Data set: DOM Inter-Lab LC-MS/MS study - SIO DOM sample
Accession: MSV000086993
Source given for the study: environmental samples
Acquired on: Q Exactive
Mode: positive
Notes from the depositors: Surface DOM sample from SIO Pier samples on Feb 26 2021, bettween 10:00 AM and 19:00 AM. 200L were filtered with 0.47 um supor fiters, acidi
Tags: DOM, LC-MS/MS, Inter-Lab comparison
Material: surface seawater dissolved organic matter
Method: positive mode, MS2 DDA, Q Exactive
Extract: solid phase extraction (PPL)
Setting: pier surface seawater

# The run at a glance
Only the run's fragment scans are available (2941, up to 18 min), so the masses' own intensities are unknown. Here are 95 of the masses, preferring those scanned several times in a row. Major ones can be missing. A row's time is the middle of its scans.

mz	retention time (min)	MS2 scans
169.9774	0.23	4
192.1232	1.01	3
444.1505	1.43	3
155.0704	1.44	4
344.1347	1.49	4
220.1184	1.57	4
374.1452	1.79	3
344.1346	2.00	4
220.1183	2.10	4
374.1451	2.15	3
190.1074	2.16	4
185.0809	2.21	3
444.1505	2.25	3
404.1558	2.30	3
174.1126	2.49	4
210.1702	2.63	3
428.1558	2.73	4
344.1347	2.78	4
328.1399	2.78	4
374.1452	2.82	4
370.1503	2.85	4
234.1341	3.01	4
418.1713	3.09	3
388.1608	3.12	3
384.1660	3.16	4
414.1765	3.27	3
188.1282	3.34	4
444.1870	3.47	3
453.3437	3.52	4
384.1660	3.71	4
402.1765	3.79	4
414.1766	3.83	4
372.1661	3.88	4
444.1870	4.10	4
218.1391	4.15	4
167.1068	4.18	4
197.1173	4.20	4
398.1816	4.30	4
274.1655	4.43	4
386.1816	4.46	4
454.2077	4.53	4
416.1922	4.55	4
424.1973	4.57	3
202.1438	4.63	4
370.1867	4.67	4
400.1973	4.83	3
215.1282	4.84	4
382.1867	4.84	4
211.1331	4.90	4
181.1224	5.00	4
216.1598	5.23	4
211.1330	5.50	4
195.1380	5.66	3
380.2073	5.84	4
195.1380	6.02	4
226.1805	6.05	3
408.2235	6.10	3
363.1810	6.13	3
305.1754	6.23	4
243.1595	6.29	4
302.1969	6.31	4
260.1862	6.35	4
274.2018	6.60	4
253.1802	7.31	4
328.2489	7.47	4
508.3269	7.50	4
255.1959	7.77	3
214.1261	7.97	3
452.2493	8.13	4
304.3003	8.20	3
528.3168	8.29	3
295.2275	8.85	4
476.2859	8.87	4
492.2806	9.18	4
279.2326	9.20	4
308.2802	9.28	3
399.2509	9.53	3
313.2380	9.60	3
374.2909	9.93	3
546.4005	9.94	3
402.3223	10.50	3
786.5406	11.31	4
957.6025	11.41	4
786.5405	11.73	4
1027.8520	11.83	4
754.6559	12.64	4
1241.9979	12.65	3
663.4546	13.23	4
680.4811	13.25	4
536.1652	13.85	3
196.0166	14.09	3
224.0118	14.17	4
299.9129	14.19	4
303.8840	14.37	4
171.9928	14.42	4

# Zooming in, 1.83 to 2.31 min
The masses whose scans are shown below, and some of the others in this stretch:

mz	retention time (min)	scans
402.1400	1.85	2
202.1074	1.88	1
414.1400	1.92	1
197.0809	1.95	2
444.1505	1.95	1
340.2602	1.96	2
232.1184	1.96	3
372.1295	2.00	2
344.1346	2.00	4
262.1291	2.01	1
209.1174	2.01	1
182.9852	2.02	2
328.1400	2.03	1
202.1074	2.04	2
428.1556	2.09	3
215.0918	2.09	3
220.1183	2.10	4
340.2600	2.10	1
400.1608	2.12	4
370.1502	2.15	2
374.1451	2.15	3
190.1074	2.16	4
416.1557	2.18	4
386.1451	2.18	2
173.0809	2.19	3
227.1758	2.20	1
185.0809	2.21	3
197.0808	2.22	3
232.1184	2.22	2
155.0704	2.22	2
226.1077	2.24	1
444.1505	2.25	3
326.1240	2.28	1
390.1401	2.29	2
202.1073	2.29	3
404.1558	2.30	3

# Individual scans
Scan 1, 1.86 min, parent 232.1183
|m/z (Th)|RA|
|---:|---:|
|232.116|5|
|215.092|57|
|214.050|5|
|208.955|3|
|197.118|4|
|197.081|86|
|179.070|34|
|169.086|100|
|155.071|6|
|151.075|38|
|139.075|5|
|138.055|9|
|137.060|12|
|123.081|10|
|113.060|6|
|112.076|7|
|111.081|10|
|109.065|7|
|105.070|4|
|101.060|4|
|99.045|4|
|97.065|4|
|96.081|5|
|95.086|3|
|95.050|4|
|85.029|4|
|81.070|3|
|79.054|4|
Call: Composition C10H18NO5+; not identified further. Confidence 1.00.
Peak assignments:
  m/z 79.054 C6H7+
  m/z 101.060 C5H9O2+
  m/z 109.065 C7H9O+
  m/z 111.081 C7H11O+
  m/z 113.060 C6H9O2+
  m/z 137.060 C8H9O2+
  m/z 139.075 C8H11O2+ loss of C2H7NO3
  m/z 151.075 C9H11O2+
  m/z 155.071 C8H11O3+ loss of C2H7NO2
  m/z 169.086 C9H13O3+ loss of CH5NO2
  m/z 179.070 C10H11O3+ loss of 2 H2O + NH3
  m/z 197.081 C10H13O4+ loss of H2O + NH3
  m/z 215.092 C10H15O5+ loss of NH3
  m/z 232.116 precursor

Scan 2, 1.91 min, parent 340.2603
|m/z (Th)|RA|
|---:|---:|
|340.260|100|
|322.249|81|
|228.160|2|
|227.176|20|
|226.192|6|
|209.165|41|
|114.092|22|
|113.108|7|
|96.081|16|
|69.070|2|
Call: [M+H]+ of C18H33N3O3, probably O=C1CCCCCNC(=O)CCCCCNC(=O)CCCCCN1. Confidence 0.75.
Possible structures for C18H33N3O3 [M+H]+ (probability):
  O=C1CCCCCNC(=O)CCCCCNC(=O)CCCCCN1: 0.75
  something else: 0.25
Peak assignments:
  m/z 96.081 C6H10N+
  m/z 113.108 C6H13N2+
  m/z 114.092 C6H12NO+
  m/z 209.165 C12H21N2O+
  m/z 226.192 C12H24N3O+
  m/z 227.176 C12H23N2O2+
  m/z 322.249 C18H32N3O2+ loss of H2O
  m/z 340.260 precursor

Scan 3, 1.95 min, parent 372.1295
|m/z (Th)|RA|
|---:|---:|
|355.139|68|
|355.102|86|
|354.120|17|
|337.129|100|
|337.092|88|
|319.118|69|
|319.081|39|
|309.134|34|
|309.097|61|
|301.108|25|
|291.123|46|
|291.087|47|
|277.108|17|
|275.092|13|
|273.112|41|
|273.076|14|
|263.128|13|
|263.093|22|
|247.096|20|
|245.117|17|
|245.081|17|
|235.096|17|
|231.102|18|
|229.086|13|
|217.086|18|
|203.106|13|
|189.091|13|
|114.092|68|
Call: Composition C16H22NO9+; not identified further. Confidence 1.00.
Peak assignments:
  m/z 189.091 C12H13O2+
  m/z 203.106 C13H15O2+
  m/z 217.086 C13H13O3+
  m/z 229.086 C14H13O3+
  m/z 231.102 C14H15O3+
  m/z 235.096 C13H15O4+
  m/z 245.081 C14H13O4+
  m/z 245.117 C15H17O3+
  m/z 247.096 C14H15O4+
  m/z 263.128 C15H19O4+
  m/z 273.076 C15H13O5+
  m/z 275.092 C15H15O5+
  m/z 277.108 C15H17O5+ loss of CH5NO4
  m/z 291.087 C15H15O6+
  m/z 309.097 C15H17O7+ loss of CH5NO2
  m/z 319.081 C16H15O7+ loss of 2 H2O + NH3
  m/z 337.092 C16H17O8+ loss of H2O + NH3
  m/z 355.102 C16H19O9+ loss of NH3

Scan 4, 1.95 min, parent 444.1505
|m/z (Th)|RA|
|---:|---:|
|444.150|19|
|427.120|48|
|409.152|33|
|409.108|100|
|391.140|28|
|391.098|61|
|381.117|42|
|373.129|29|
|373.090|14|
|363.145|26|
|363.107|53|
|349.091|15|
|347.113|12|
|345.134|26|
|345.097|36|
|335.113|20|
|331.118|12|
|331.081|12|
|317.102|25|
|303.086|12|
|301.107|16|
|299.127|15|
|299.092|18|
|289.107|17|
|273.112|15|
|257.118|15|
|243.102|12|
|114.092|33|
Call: Composition C19H26NO11+; not identified further. Confidence 1.00.
Peak assignments:
  m/z 243.102 C15H15O3+
  m/z 257.118 C16H17O3+
  m/z 273.112 C16H17O4+
  m/z 289.107 C16H17O5+
  m/z 299.092 C17H15O5+
  m/z 299.127 C18H19O4+
  m/z 301.107 C17H17O5+
  m/z 303.086 C16H15O6+
  m/z 317.102 C17H17O6+
  m/z 331.081 C17H15O7+
  m/z 331.118 C18H19O6+
  m/z 335.113 C17H19O7+
  m/z 345.097 C18H17O7+
  m/z 347.113 C18H19O7+
  m/z 363.107 C18H19O8+
  m/z 381.117 C18H21O9+ loss of CH5NO2
  m/z 444.150 precursor

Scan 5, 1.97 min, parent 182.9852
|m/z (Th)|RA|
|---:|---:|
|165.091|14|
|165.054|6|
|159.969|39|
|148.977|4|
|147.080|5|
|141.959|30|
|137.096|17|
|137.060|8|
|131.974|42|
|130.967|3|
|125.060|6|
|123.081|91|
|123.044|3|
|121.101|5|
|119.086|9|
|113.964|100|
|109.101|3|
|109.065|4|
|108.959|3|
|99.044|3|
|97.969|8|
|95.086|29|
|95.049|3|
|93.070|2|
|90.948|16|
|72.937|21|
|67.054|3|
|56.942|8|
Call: Likely inorganic or metal-containing ion. Confidence 0.80.

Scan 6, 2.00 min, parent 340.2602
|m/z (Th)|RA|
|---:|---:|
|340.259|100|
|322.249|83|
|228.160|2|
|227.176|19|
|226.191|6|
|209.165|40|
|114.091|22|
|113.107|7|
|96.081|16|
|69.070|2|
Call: [M+H]+ of C18H33N3O3, probably O=C1CCCCCNC(=O)CCCCCNC(=O)CCCCCN1. Confidence 0.75. Likely class: Lactams.
Possible structures for C18H33N3O3 [M+H]+ (probability):
  O=C1CCCCCNC(=O)CCCCCNC(=O)CCCCCN1: 0.75
  something else: 0.25
Peak assignments:
  m/z 96.081 C6H10N+
  m/z 113.107 C6H13N2+
  m/z 114.091 C6H12NO+
  m/z 209.165 C12H21N2O+
  m/z 226.191 C12H24N3O+
  m/z 227.176 C12H23N2O2+
  m/z 322.249 C18H32N3O2+ loss of H2O
  m/z 340.259 precursor

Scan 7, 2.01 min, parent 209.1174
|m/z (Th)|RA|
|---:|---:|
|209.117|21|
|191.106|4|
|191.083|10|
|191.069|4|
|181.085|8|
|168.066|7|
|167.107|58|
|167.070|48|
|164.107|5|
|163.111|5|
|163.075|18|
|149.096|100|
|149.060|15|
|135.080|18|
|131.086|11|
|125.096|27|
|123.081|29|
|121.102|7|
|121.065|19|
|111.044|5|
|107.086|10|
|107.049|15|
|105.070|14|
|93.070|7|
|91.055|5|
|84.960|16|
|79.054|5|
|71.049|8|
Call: Composition C12H17O3+; not identified further. Confidence 0.99.
Peak assignments:
  m/z 71.049 C4H7O+
  m/z 79.054 C6H7+
  m/z 91.055 C7H7+
  m/z 93.070 C7H9+
  m/z 105.070 C8H9+
  m/z 107.049 C7H7O+
  m/z 107.086 C8H11+
  m/z 111.044 C6H7O2+ loss of C6H10O
  m/z 121.065 C8H9O+ loss of C4H8O2
  m/z 125.096 C8H13O+ loss of C4H4O2
  m/z 131.086 C10H11+ loss of C2H6O3
  m/z 135.080 C9H11O+ loss of C3H6O2
  m/z 149.060 C9H9O2+ loss of C3H8O
  m/z 149.096 C10H13O+ loss of C2H4O2
  m/z 163.075 C10H11O2+ loss of C2H6O
  m/z 163.111 C11H15O+ loss of CH2O2
  m/z 167.070 C9H11O3+ loss of C3H6
  m/z 167.107 C10H15O2+ loss of C2H2O
  m/z 191.106 C12H15O2+ loss of H2O
  m/z 209.117 precursor

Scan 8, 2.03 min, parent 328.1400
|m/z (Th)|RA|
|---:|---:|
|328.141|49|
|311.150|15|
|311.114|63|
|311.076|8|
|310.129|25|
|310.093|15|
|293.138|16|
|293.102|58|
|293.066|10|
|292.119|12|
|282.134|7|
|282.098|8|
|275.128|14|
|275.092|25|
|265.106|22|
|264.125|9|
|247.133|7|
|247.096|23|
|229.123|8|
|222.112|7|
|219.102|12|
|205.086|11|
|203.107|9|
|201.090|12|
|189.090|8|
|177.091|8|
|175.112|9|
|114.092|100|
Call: Composition C15H22NO7+; not identified further. Confidence 1.00.
Peak assignments:
  m/z 175.112 C12H15O+
  m/z 177.091 C11H13O2+
  m/z 189.090 C12H13O2+
  m/z 201.090 C13H13O2+
  m/z 203.107 C13H15O2+
  m/z 205.086 C12H13O3+
  m/z 219.102 C13H15O3+
  m/z 222.112 C12H16NO3+
  m/z 247.096 C14H15O4+
  m/z 265.106 C14H17O5+ loss of CH5NO2
  m/z 275.092 C15H15O5+ loss of 2 H2O + NH3
  m/z 282.098 C13H16NO6+ loss of C2H6O
  m/z 282.134 C14H20NO5+ loss of CH2O2
  m/z 292.119 C15H18NO5+ loss of 2 H2O
  m/z 293.102 C15H17O6+ loss of H2O + NH3
  m/z 310.129 C15H20NO6+ loss of H2O
  m/z 311.114 C15H19O7+ loss of NH3
  m/z 328.141 precursor

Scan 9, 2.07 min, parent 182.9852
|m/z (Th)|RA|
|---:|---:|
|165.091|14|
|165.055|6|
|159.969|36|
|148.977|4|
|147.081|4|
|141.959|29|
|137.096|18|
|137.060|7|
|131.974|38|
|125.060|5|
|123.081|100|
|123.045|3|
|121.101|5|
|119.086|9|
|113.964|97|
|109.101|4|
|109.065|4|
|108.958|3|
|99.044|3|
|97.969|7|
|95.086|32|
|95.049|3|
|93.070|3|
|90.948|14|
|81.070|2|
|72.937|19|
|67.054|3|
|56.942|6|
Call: Likely inorganic or metal-containing ion. Confidence 0.80.

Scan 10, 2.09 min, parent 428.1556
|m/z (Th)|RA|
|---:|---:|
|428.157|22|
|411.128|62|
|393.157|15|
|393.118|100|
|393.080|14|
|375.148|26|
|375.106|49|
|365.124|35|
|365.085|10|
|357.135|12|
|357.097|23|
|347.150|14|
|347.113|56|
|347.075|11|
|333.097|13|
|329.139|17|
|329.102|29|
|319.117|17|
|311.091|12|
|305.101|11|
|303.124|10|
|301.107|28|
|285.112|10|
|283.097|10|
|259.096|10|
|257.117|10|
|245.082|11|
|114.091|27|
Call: Composition C19H26NO10+; not identified further. Confidence 0.99.
Peak assignments:
  m/z 245.082 C14H13O4+
  m/z 257.117 C16H17O3+
  m/z 259.096 C15H15O4+
  m/z 283.097 C17H15O4+
  m/z 285.112 C17H17O4+
  m/z 301.107 C17H17O5+
  m/z 303.124 C17H19O5+
  m/z 305.101 C16H17O6+
  m/z 311.091 C18H15O5+
  m/z 319.117 C17H19O6+
  m/z 329.102 C18H17O6+
  m/z 333.097 C17H17O7+
  m/z 347.113 C18H19O7+
  m/z 357.097 C19H17O7+
  m/z 365.124 C18H21O8+ loss of CH5NO2
  m/z 393.118 C19H21O9+ loss of H2O + NH3
  m/z 411.128 C19H23O10+ loss of NH3
  m/z 428.157 precursor

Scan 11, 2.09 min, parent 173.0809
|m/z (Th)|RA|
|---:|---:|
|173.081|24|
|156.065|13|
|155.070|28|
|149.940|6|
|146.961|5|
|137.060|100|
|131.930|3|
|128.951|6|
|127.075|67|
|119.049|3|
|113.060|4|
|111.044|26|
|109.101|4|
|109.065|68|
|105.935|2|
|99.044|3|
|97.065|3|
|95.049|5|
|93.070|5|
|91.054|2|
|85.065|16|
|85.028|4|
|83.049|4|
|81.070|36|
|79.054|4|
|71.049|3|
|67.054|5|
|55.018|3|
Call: Composition C8H13O4+; not identified further. Confidence 1.00.
Peak assignments:
  m/z 67.054 C5H7+
  m/z 81.070 C6H9+ loss of C2H4O4
  m/z 85.065 C5H9O+ loss of C3H4O3
  m/z 93.070 C7H9+ loss of CH4O4
  m/z 95.049 C6H7O+ loss of C2H6O3
  m/z 109.065 C7H9O+ loss of CH2O2 + H2O
  m/z 111.044 C6H7O2+ loss of C2H6O2
  m/z 113.060 C6H9O2+ loss of C2H4O2
  m/z 127.075 C7H11O2+ loss of CH2O2
  m/z 137.060 C8H9O2+ loss of 2 H2O
  m/z 155.070 C8H11O3+ loss of H2O
  m/z 173.081 precursor

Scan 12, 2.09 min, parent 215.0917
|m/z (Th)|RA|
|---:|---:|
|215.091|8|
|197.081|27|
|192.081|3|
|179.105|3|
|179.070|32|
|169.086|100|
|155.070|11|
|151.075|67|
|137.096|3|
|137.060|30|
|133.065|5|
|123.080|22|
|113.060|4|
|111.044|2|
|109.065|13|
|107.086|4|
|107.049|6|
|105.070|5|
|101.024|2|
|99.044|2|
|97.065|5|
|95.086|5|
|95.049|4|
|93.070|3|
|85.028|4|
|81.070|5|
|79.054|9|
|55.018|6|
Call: Composition C10H15O5+; not identified further. Confidence 1.00.
Peak assignments:
  m/z 55.018 C3H3O+
  m/z 79.054 C6H7+
  m/z 81.070 C6H9+
  m/z 85.028 C4H5O2+
  m/z 95.049 C6H7O+
  m/z 95.086 C7H11+
  m/z 97.065 C6H9O+
  m/z 105.070 C8H9+
  m/z 107.049 C7H7O+
  m/z 109.065 C7H9O+
  m/z 133.065 C9H9O+
  m/z 137.060 C8H9O2+ loss of C2H6O3
  m/z 151.075 C9H11O2+ loss of CH2O2 + H2O
  m/z 155.070 C8H11O3+ loss of C2H4O2
  m/z 169.086 C9H13O3+ loss of CH2O2
  m/z 179.070 C10H11O3+ loss of 2 H2O
  m/z 197.081 C10H13O4+ loss of H2O
  m/z 215.091 precursor

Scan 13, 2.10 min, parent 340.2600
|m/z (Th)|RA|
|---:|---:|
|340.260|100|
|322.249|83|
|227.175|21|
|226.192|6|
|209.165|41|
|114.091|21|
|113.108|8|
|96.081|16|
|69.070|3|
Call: [M+H]+ of C18H33N3O3, probably O=C1CCCCCNC(=O)CCCCCNC(=O)CCCCCN1. Confidence 0.75.
Possible structures for C18H33N3O3 [M+H]+ (probability):
  O=C1CCCCCNC(=O)CCCCCNC(=O)CCCCCN1: 0.75
  something else: 0.25
Peak assignments:
  m/z 96.081 C6H10N+
  m/z 113.108 C6H13N2+
  m/z 114.091 C6H12NO+
  m/z 209.165 C12H21N2O+
  m/z 226.192 C12H24N3O+
  m/z 227.175 C12H23N2O2+
  m/z 322.249 C18H32N3O2+ loss of H2O
  m/z 340.260 precursor

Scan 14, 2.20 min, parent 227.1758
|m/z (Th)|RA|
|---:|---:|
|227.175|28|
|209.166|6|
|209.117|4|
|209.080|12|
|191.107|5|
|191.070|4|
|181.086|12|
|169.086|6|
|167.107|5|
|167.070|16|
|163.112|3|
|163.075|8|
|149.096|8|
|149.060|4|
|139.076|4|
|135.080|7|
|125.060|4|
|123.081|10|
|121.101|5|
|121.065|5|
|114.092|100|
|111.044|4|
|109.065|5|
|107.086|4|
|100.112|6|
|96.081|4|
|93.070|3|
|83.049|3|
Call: Composition C12H23N2O2+; not identified further. Confidence 0.99.
Peak assignments:
  m/z 100.112 C6H14N+
  m/z 107.086 C8H11+
  m/z 109.065 C7H9O+
  m/z 111.044 C6H7O2+
  m/z 114.092 C6H12NO+
  m/z 121.065 C8H9O+
  m/z 135.080 C9H11O+
  m/z 139.076 C8H11O2+ loss of C4H12N2
  m/z 149.096 C10H13O+
  m/z 167.107 C10H15O2+ loss of C2H8N2
  m/z 209.166 C12H21N2O+ loss of H2O
  m/z 227.175 precursor

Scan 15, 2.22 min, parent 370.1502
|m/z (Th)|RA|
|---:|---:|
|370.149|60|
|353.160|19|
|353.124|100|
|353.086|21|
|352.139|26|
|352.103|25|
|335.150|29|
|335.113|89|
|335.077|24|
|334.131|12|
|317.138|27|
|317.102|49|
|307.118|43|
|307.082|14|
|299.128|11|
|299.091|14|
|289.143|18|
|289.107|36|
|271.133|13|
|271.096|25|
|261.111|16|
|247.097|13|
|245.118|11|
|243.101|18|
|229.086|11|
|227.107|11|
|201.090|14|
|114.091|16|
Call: Composition C17H24NO8+; not identified further. Confidence 0.99.
Peak assignments:
  m/z 201.090 C13H13O2+
  m/z 227.107 C15H15O2+
  m/z 229.086 C14H13O3+
  m/z 243.101 C15H15O3+
  m/z 245.118 C15H17O3+
  m/z 247.097 C14H15O4+
  m/z 271.096 C16H15O4+
  m/z 289.107 C16H17O5+
  m/z 299.091 C17H15O5+
  m/z 307.082 C15H15O7+
  m/z 307.118 C16H19O6+ loss of CH5NO2
  m/z 317.102 C17H17O6+ loss of 2 H2O + NH3
  m/z 335.113 C17H19O7+ loss of H2O + NH3
  m/z 352.139 C17H22NO7+ loss of H2O
  m/z 353.124 C17H21O8+ loss of NH3
  m/z 370.149 precursor

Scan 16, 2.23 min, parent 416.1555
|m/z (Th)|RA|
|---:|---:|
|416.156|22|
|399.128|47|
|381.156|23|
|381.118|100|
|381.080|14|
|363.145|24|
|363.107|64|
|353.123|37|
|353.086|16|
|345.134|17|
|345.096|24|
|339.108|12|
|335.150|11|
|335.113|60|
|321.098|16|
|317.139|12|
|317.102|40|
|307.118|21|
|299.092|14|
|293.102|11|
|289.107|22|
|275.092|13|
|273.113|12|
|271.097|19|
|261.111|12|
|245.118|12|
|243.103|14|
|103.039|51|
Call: Likely formula C18H22O10 ([M+NH4]+, ion C18H26NO10+). Confidence 0.96.
Peak assignments:
  m/z 103.039 C4H7O3+
  m/z 243.103 C15H15O3+
  m/z 245.118 C15H17O3+
  m/z 271.097 C16H15O4+
  m/z 273.113 C16H17O4+
  m/z 275.092 C15H15O5+
  m/z 289.107 C16H17O5+
  m/z 293.102 C15H17O6+
  m/z 299.092 C17H15O5+
  m/z 307.118 C16H19O6+
  m/z 317.102 C17H17O6+
  m/z 321.098 C16H17O7+
  m/z 335.113 C17H19O7+
  m/z 339.108 C16H19O8+ loss of C2H7NO2
  m/z 345.096 C18H17O7+
  m/z 353.086 C16H17O9+
  m/z 353.123 C17H21O8+ loss of CH5NO2
  m/z 363.107 C18H19O8+ loss of 2 H2O + NH3
  m/z 381.118 C18H21O9+ loss of H2O + NH3
  m/z 399.128 C18H23O10+ loss of NH3
  m/z 416.156 precursor

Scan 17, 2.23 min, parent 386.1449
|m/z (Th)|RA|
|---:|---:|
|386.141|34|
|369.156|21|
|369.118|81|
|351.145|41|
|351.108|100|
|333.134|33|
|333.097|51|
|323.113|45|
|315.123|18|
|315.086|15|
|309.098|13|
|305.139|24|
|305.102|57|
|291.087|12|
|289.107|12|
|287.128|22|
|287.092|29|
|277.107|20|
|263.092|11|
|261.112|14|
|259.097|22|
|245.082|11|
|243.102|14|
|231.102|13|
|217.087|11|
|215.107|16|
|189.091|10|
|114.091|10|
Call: Composition C17H24NO9+; not identified further. Confidence 1.00.
Peak assignments:
  m/z 189.091 C12H13O2+
  m/z 215.107 C14H15O2+
  m/z 217.087 C13H13O3+
  m/z 231.102 C14H15O3+
  m/z 243.102 C15H15O3+
  m/z 245.082 C14H13O4+
  m/z 259.097 C15H15O4+
  m/z 261.112 C15H17O4+
  m/z 263.092 C14H15O5+
  m/z 277.107 C15H17O5+
  m/z 287.092 C16H15O5+
  m/z 289.107 C16H17O5+
  m/z 291.087 C15H15O6+
  m/z 305.102 C16H17O6+
  m/z 309.098 C15H17O7+ loss of C2H7NO2
  m/z 315.086 C17H15O6+
  m/z 323.113 C16H19O7+ loss of CH5NO2
  m/z 333.097 C17H17O7+ loss of 2 H2O + NH3
  m/z 351.108 C17H19O8+ loss of H2O + NH3
  m/z 369.118 C17H21O9+ loss of NH3
  m/z 386.141 precursor

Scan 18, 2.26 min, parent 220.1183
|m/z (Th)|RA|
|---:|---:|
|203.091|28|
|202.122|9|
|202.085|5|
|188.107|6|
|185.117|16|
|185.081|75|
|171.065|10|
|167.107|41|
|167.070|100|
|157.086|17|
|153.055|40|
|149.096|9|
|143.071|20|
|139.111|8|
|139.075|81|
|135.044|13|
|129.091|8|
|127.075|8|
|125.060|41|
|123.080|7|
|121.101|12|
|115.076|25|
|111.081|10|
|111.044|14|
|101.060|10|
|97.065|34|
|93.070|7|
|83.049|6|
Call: Composition C9H18NO5+; not identified further. Confidence 1.00.
Peak assignments:
  m/z 83.049 C5H7O+
  m/z 93.070 C7H9+
  m/z 97.065 C6H9O+
  m/z 101.060 C5H9O2+
  m/z 111.044 C6H7O2+
  m/z 111.081 C7H11O+
  m/z 115.076 C6H11O2+
  m/z 125.060 C7H9O2+
  m/z 127.075 C7H11O2+ loss of C2H7NO3
  m/z 129.091 C7H13O2+ loss of C2H5NO3
  m/z 135.044 C8H7O2+
  m/z 139.075 C8H11O2+
  m/z 143.071 C7H11O3+ loss of C2H7NO2
  m/z 153.055 C8H9O3+
  m/z 157.086 C8H13O3+ loss of CH5NO2
  m/z 167.070 C9H11O3+ loss of 2 H2O + NH3
  m/z 171.065 C8H11O4+
  m/z 185.081 C9H13O4+ loss of H2O + NH3
  m/z 203.091 C9H15O5+ loss of NH3

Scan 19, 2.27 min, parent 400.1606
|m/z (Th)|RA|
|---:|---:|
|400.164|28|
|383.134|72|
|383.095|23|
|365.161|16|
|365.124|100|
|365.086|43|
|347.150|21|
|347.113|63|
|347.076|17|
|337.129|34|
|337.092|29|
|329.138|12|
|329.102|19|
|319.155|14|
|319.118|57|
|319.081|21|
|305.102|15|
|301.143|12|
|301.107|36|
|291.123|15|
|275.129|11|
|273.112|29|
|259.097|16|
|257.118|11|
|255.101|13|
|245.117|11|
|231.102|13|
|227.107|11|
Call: Likely formula C18H22O9 ([M+NH4]+, ion C18H26NO9+). Confidence 0.98.
Peak assignments:
  m/z 227.107 C15H15O2+
  m/z 231.102 C14H15O3+
  m/z 245.117 C15H17O3+
  m/z 255.101 C16H15O3+
  m/z 257.118 C16H17O3+
  m/z 259.097 C15H15O4+
  m/z 273.112 C16H17O4+
  m/z 275.129 C16H19O4+
  m/z 291.123 C16H19O5+
  m/z 301.107 C17H17O5+
  m/z 305.102 C16H17O6+
  m/z 319.081 C16H15O7+
  m/z 319.118 C17H19O6+
  m/z 329.102 C18H17O6+
  m/z 337.092 C16H17O8+
  m/z 337.129 C17H21O7+ loss of CH5NO2
  m/z 347.113 C18H19O7+ loss of 2 H2O + NH3
  m/z 365.124 C18H21O8+ loss of H2O + NH3
  m/z 383.134 C18H23O9+ loss of NH3
  m/z 400.164 precursor

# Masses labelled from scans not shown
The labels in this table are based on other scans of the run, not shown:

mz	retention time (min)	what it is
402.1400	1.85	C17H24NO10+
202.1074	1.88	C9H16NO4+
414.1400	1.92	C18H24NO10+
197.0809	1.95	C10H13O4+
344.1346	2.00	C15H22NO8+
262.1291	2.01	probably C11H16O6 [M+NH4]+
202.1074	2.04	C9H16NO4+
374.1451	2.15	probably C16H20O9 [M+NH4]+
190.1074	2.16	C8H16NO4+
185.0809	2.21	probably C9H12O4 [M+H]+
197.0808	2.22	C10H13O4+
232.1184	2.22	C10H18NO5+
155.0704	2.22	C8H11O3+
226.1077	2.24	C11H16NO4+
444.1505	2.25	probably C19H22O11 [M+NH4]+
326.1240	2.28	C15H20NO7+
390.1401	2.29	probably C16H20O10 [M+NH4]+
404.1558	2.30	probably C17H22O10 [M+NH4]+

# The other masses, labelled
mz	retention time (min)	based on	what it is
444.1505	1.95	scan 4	C19H26NO11+
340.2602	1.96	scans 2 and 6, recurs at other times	likely O=C1CCCCCNC(=O)CCCCCNC(=O)CCCCCN1, C18H33N3O3 [M+H]+, usually a lab contaminant (perhaps background, or a peak's tail)
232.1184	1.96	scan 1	C10H18NO5+
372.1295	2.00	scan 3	C16H22NO9+
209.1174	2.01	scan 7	C12H17O3+
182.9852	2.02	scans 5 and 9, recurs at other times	probably an inorganic or metal-containing ion (perhaps background, or a peak's tail)
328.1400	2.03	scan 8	C15H22NO7+
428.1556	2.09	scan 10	C19H26NO10+
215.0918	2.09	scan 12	C10H15O5+
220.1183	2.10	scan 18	C9H18NO5+
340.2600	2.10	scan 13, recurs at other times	likely O=C1CCCCCNC(=O)CCCCCNC(=O)CCCCCN1, C18H33N3O3 [M+H]+, usually a lab contaminant (perhaps background, or a peak's tail)
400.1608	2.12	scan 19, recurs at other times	probably C18H22O9 [M+NH4]+ (perhaps background, or a peak's tail)
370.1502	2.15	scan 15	C17H24NO8+
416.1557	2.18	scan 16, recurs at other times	probably C18H22O10 [M+NH4]+ (perhaps background, or a peak's tail)
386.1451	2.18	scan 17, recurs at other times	C17H24NO9+ (perhaps background, or a peak's tail)
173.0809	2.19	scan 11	C8H13O4+
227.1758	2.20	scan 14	C12H23N2O2+
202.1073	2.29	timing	probably [M+NH4]+ of the molecule that gives 185.0809 (C9H12O4)

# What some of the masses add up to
- At 2.21 min, 2 masses probably come from one molecule, C9H12O4: 185.0809 [M+H]+ and 202.1073 [M+NH4]+.